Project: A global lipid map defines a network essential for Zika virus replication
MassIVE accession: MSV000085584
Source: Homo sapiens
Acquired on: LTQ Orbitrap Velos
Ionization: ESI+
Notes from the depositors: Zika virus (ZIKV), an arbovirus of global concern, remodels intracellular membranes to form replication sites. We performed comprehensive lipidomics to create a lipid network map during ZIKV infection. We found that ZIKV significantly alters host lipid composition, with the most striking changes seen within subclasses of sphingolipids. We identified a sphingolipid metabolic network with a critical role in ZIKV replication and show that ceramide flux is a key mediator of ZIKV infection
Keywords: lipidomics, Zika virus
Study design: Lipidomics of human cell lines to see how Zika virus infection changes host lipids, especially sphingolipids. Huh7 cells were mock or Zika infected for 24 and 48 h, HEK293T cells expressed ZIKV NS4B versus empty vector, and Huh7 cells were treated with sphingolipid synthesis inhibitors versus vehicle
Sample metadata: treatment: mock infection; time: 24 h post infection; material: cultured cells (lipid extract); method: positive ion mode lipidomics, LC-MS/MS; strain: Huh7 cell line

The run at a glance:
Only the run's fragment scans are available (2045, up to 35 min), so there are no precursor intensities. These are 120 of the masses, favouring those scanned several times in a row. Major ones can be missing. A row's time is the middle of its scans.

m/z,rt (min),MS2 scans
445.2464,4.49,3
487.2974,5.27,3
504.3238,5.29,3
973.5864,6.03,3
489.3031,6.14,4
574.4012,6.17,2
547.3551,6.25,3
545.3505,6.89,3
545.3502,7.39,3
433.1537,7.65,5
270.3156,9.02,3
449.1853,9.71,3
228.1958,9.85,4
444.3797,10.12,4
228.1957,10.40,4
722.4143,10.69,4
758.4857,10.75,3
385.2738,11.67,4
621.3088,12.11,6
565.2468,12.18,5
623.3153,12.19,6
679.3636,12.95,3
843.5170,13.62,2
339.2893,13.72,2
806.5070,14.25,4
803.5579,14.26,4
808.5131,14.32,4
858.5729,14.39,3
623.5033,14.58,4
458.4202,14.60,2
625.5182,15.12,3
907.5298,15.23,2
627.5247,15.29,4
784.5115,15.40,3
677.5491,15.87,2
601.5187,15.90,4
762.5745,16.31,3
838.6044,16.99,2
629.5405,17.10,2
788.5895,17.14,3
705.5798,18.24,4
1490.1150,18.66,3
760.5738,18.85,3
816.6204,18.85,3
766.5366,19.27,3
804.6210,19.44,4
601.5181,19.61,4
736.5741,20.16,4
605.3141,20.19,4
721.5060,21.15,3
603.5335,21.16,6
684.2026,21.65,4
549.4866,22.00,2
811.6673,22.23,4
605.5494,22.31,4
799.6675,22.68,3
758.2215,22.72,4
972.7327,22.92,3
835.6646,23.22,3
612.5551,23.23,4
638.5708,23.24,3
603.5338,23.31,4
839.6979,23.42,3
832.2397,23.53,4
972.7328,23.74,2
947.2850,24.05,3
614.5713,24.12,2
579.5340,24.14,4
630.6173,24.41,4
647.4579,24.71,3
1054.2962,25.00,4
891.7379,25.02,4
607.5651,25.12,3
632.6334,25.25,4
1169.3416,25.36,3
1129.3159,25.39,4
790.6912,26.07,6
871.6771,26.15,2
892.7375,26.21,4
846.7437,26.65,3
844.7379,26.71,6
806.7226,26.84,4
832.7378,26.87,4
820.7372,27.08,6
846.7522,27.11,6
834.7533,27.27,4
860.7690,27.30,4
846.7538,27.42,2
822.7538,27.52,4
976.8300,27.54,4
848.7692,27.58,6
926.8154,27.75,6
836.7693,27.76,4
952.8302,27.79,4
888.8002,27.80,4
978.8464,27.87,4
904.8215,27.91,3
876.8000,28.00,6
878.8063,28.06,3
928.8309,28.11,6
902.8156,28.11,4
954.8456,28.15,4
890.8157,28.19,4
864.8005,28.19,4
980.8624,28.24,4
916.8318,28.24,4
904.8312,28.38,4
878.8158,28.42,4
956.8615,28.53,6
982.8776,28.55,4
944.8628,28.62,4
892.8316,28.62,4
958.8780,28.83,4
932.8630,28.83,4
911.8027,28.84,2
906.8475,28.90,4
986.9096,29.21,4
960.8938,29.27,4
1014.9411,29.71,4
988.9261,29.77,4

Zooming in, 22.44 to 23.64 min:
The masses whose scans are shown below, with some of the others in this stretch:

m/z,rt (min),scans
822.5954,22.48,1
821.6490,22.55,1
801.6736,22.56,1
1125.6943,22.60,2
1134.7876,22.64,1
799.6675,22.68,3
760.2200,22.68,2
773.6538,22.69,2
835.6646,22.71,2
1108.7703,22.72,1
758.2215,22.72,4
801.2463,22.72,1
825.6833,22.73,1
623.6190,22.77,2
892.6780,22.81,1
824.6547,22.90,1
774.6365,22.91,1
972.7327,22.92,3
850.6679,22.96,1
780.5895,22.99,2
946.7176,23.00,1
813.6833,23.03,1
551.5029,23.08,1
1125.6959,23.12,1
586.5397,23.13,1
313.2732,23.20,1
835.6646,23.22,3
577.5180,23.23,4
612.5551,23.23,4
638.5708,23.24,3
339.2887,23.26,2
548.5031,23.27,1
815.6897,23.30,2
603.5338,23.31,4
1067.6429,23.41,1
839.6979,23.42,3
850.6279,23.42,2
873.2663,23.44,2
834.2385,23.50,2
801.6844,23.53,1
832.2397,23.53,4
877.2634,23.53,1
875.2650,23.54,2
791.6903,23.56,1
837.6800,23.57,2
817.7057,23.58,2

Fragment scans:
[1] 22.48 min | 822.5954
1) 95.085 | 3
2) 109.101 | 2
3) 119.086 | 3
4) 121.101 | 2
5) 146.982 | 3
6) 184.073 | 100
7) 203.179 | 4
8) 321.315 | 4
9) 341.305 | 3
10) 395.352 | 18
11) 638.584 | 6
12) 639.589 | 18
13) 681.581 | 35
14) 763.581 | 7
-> Tentative composition C47H85NO8P+.
Fragment ions:
m/z 184.073 C5H15NO4P+
m/z 395.352 C25H47O3+
m/z 681.581 C45H77O4+

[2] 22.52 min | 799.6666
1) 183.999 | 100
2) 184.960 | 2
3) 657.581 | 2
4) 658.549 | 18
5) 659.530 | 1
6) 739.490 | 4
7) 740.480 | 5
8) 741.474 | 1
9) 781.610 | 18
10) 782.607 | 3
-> Tentative composition C46H92N2O6P+. A better scan would help confirm this.

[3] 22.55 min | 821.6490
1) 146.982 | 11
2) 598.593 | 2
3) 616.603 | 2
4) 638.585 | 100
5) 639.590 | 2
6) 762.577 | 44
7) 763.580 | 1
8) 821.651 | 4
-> Ion C46H91N2NaO6P+, likely [M+Na]+ of C46H91N2O6P; structure open.
Fragment ions:
m/z 146.982 C2H5NaO4P+
m/z 762.577 C43H82NNaO6P+
m/z 821.651 precursor

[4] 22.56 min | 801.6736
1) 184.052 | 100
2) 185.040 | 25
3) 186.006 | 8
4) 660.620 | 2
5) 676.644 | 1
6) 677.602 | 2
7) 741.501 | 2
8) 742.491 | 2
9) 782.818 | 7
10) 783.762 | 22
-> Tentative composition C46H92N2O6P+. What was isolated is the M+2 isotope of that ion.

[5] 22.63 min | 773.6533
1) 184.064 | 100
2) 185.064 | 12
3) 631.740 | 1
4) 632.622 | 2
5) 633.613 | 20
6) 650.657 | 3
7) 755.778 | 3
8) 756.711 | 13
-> A weak lead: PE-Cer 42:0;O3, C44H91N2O7P, [M+H-H2O]+. A better scan would help confirm this.

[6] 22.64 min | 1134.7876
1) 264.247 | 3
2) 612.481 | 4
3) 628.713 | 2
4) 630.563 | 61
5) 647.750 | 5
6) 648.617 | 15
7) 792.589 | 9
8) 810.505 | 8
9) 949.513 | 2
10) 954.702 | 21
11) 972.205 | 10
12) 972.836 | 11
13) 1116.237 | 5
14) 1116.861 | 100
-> Tentative composition C60H112NO18+. A better scan would help confirm this.

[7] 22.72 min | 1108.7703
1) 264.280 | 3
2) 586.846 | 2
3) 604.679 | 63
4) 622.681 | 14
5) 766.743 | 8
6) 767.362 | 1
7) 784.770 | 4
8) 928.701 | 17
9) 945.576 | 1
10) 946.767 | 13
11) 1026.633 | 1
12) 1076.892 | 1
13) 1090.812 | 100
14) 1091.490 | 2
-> Tentative composition C58H110NO18+. A better scan would help confirm this. Some main peaks are unassigned, so the spectrum may be mixed.

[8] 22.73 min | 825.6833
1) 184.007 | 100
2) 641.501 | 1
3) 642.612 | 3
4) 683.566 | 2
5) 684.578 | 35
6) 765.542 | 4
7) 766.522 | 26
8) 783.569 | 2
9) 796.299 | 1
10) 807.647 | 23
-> A weak lead: SM 43:3;O2, C48H93N2O6P, [M+H]+. A better scan would help confirm this.
Fragment ions:
m/z 807.647 C48H90NO6P+•

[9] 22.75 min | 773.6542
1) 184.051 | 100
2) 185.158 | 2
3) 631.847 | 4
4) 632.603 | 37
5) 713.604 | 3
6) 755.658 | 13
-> A weak lead: SM 39:1;O2, C44H89N2O6P, [M+H]+. A better scan would help confirm this.
Fragment ions:
m/z 184.051 C12H8O2+•

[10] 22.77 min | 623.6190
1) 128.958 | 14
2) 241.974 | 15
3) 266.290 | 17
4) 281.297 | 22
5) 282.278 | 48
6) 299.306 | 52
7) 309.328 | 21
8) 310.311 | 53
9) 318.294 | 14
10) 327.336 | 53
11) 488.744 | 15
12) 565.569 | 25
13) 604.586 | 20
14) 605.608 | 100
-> Reads as inorganic or metal-containing ion. A better scan would help confirm this.

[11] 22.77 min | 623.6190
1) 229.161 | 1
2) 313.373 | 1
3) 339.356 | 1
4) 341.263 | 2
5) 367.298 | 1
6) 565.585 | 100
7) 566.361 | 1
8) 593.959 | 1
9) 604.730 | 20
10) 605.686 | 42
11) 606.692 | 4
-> Reads as inorganic or metal-containing ion.

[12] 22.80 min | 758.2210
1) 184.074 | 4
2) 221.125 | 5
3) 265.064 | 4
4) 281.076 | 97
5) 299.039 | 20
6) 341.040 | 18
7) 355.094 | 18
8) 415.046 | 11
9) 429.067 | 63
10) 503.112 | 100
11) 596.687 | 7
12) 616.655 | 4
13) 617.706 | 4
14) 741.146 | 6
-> Reads as siloxane background ion. A better scan would help confirm this.

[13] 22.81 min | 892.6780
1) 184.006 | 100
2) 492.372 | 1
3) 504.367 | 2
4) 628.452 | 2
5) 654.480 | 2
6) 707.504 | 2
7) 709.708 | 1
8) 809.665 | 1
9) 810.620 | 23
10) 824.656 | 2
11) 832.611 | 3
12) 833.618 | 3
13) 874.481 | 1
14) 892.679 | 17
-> Likely the lipid PC 44:5 (C52H94NO8P, [M+H]+). A better scan would help confirm this.
Fragment ions:
m/z 810.620 C50H85NO5P+
m/z 892.679 precursor

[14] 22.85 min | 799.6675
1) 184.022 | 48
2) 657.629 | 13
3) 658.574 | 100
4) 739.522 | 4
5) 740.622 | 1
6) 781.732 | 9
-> The ion is C46H92N2O6P+. A better scan would help confirm this.

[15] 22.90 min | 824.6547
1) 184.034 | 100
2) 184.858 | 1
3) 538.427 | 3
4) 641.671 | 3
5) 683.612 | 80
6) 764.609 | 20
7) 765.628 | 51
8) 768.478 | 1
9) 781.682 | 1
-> Tentative composition C48H91NO7P+. A better scan would help confirm this. Some main peaks are unassigned, so the spectrum may be mixed.

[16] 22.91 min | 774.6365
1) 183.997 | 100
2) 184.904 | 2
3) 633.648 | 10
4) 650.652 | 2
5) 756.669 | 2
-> Tentative composition C44H89NO7P+. Some main peaks are unassigned, so the spectrum may be mixed.

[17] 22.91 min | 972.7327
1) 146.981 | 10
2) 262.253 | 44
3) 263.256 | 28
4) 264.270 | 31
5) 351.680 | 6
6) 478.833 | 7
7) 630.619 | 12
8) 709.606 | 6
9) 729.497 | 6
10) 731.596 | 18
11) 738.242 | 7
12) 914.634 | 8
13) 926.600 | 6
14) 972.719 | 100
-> Likely the lipid Hex2Cer 42:2;O2 (C54H101NO13, [M+H]+).

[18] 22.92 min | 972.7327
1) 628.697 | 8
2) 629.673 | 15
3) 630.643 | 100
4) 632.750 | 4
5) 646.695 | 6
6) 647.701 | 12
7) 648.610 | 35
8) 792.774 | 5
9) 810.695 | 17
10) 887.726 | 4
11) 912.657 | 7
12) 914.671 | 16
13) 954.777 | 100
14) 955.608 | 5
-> Tentative composition C54H102NO13+. A better scan would help confirm this.

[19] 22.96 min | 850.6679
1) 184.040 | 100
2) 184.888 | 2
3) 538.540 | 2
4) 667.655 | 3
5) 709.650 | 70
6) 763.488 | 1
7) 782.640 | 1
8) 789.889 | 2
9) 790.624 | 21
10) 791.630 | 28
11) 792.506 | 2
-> Likely the lipid PC O-42:5 (C50H92NO7P, [M+H]+). A better scan would help confirm this.
Fragment ions:
m/z 184.040 C11H6NO2+
m/z 709.650 C48H85O3+
m/z 790.624 C48H87O6P+•
m/z 791.630 C48H88O6P+

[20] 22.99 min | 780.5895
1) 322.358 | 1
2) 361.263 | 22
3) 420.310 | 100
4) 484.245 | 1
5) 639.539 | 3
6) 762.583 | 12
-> The ion is C45H83NO7P+. A better scan would help confirm this.
Fragment ions:
m/z 420.310 C25H42NO4+
m/z 762.583 C45H81NO6P+

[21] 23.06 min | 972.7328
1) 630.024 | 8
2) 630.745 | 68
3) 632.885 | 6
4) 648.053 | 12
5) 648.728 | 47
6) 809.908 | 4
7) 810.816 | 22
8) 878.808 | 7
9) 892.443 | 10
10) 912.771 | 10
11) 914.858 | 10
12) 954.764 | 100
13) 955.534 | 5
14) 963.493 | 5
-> Tentative composition C54H102NO13+. A better scan would help confirm this.

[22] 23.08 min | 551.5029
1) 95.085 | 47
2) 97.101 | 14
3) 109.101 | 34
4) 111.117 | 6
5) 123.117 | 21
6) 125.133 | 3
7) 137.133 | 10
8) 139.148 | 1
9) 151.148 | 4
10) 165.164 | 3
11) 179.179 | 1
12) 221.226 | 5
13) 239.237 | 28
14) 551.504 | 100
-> The ion is C35H67O4+. Class: Glycerolipids.
Fragment ions:
m/z 95.085 C7H11+
m/z 97.101 C7H13+
m/z 109.101 C8H13+
m/z 111.117 C8H15+
m/z 123.117 C9H15+
m/z 125.133 C9H17+
m/z 137.133 C10H17+
m/z 151.148 C11H19+
m/z 165.164 C12H21+
m/z 221.226 C16H29+
m/z 239.237 C16H31O+
m/z 551.504 precursor

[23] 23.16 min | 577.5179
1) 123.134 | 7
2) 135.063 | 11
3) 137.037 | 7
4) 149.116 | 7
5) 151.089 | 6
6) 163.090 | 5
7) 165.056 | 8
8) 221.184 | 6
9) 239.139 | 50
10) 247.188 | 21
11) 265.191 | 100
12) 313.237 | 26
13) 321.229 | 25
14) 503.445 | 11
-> The ion is C37H69O4+. A better scan would help confirm this.

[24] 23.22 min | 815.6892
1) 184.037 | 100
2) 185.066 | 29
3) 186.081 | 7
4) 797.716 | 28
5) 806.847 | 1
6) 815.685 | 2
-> A weak lead: SM 42:2;O2, C47H93N2O6P, [M+H]+. What was isolated is the M+2 isotope of that ion.

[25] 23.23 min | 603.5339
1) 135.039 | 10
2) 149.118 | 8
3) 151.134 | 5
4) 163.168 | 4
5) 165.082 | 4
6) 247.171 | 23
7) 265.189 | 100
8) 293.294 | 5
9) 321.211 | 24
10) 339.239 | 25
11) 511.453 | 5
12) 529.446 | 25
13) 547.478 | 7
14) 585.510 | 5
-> Tentative composition C39H71O4+. Some main peaks are unassigned, so the spectrum may be mixed.

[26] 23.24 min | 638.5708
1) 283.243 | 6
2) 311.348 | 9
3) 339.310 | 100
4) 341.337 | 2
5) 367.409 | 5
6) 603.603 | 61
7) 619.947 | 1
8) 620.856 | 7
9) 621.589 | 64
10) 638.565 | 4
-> The ion is C39H76NO5+. A better scan would help confirm this. Some main peaks are unassigned, so the spectrum may be mixed.

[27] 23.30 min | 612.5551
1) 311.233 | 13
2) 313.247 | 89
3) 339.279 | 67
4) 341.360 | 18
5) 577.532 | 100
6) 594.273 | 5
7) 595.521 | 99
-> The ion is C37H74NO5+. A better scan would help confirm this.

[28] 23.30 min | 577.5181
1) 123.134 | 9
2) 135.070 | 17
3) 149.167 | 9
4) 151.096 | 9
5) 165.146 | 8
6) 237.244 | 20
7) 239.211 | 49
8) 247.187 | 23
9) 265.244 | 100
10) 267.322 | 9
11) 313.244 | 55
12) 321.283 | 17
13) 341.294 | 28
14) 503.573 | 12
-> The ion is C37H69O4+. A better scan would help confirm this.

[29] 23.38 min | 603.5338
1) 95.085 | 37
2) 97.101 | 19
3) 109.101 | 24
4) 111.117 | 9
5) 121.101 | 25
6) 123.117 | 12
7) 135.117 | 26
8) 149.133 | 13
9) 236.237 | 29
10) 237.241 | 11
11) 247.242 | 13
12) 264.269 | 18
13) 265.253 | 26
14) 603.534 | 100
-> Ion C39H71O4+, likely [M+H-H2O]+ of C39H72O5; structure open.
Fragment ions:
m/z 95.085 C7H11+
m/z 97.101 C7H13+
m/z 109.101 C8H13+
m/z 111.117 C8H15+
m/z 121.101 C9H13+
m/z 123.117 C9H15+
m/z 135.117 C10H15+
m/z 149.133 C11H17+
m/z 247.242 C18H31+
m/z 265.253 C18H33O+
m/z 603.534 precursor

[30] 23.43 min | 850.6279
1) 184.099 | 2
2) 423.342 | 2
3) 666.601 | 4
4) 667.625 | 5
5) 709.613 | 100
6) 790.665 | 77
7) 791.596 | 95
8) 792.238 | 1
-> phosphatidylethanolamine; PE 44:5; C49H88NO8P; [M+H]+.
Fragment ions:
m/z 667.625 C42H83O5+
m/z 709.613 C47H81O4+
m/z 791.596 C47H84O7P+

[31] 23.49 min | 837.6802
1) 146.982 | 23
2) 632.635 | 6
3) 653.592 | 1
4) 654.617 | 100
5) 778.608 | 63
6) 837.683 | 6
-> Likely the lipid SM 42:1;O2 (C47H95N2O6P, [M+Na]+).
Fragment ions:
m/z 146.982 C2H5NaO4P+
m/z 632.635 C42H82NO2+
m/z 778.608 C44H86NNaO6P+
m/z 837.683 precursor

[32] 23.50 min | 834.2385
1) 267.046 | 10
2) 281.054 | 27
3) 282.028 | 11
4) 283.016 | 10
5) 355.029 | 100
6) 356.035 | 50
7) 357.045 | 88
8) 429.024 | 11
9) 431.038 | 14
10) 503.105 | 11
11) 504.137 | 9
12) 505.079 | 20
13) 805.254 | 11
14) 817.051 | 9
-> Reads as siloxane background ion. A better scan would help confirm this.

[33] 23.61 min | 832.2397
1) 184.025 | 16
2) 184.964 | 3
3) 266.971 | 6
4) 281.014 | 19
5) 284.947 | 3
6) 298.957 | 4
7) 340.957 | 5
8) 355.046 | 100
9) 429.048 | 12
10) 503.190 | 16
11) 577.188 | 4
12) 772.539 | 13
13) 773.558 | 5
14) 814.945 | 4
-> Reads as siloxane background ion. A better scan would help confirm this.

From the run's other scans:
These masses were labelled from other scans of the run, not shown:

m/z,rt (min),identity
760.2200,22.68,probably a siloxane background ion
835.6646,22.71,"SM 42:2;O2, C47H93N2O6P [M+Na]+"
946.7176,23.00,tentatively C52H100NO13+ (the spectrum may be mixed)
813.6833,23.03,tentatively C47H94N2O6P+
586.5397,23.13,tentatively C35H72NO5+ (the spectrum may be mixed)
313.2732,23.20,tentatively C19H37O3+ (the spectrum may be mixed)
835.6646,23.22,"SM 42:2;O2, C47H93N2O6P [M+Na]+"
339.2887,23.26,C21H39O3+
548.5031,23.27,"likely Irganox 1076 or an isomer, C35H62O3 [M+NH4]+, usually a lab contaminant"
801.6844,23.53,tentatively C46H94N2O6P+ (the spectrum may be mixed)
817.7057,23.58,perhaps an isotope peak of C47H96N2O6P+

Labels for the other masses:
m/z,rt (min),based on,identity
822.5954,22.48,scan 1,tentatively C47H85NO8P+
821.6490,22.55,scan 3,probably C46H91N2O6P [M+Na]+
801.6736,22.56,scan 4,perhaps an isotope peak of C46H92N2O6P+
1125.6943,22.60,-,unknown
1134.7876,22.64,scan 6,tentatively C60H112NO18+
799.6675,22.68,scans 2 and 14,tentatively C46H92N2O6P+
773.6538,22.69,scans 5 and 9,"tentatively PE-Cer 42:0;O3, C44H91N2O7P [M+H-H2O]+"
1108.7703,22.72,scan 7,tentatively C58H110NO18+ (the spectrum may be mixed)
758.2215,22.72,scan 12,probably a siloxane background ion
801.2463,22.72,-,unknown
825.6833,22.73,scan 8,"tentatively SM 43:3;O2, C48H93N2O6P [M+H]+"
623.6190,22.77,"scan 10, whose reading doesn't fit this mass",unknown
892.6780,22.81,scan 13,"likely PC 44:5, C52H94NO8P [M+H]+"
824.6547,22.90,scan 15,tentatively C48H91NO7P+ (the spectrum may be mixed)
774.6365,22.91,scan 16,tentatively C44H89NO7P+ (the spectrum may be mixed)
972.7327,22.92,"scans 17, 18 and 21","likely Hex2Cer 42:2;O2, C54H101NO13 [M+H]+"
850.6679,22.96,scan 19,"likely PC O-42:5, C50H92NO7P [M+H]+"
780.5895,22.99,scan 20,probably C45H83NO7P+
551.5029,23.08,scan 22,C35H67O4+
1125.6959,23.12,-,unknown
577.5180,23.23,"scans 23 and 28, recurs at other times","probably C37H69O4+ (perhaps background, or a peak's tail)"
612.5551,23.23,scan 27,probably C37H74NO5+
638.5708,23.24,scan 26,probably C39H76NO5+ (the spectrum may be mixed)
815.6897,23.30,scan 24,perhaps an isotope peak of C47H94N2O6P+
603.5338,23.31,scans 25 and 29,probably C39H72O5 [M+H-H2O]+
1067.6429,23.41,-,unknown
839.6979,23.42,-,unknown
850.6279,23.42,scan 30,"PE 44:5, C49H88NO8P [M+H]+"
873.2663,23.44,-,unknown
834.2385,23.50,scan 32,probably a siloxane background ion
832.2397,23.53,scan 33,probably a siloxane background ion
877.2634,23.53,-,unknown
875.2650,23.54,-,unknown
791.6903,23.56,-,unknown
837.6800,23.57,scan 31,"likely SM 42:1;O2, C47H95N2O6P [M+Na]+"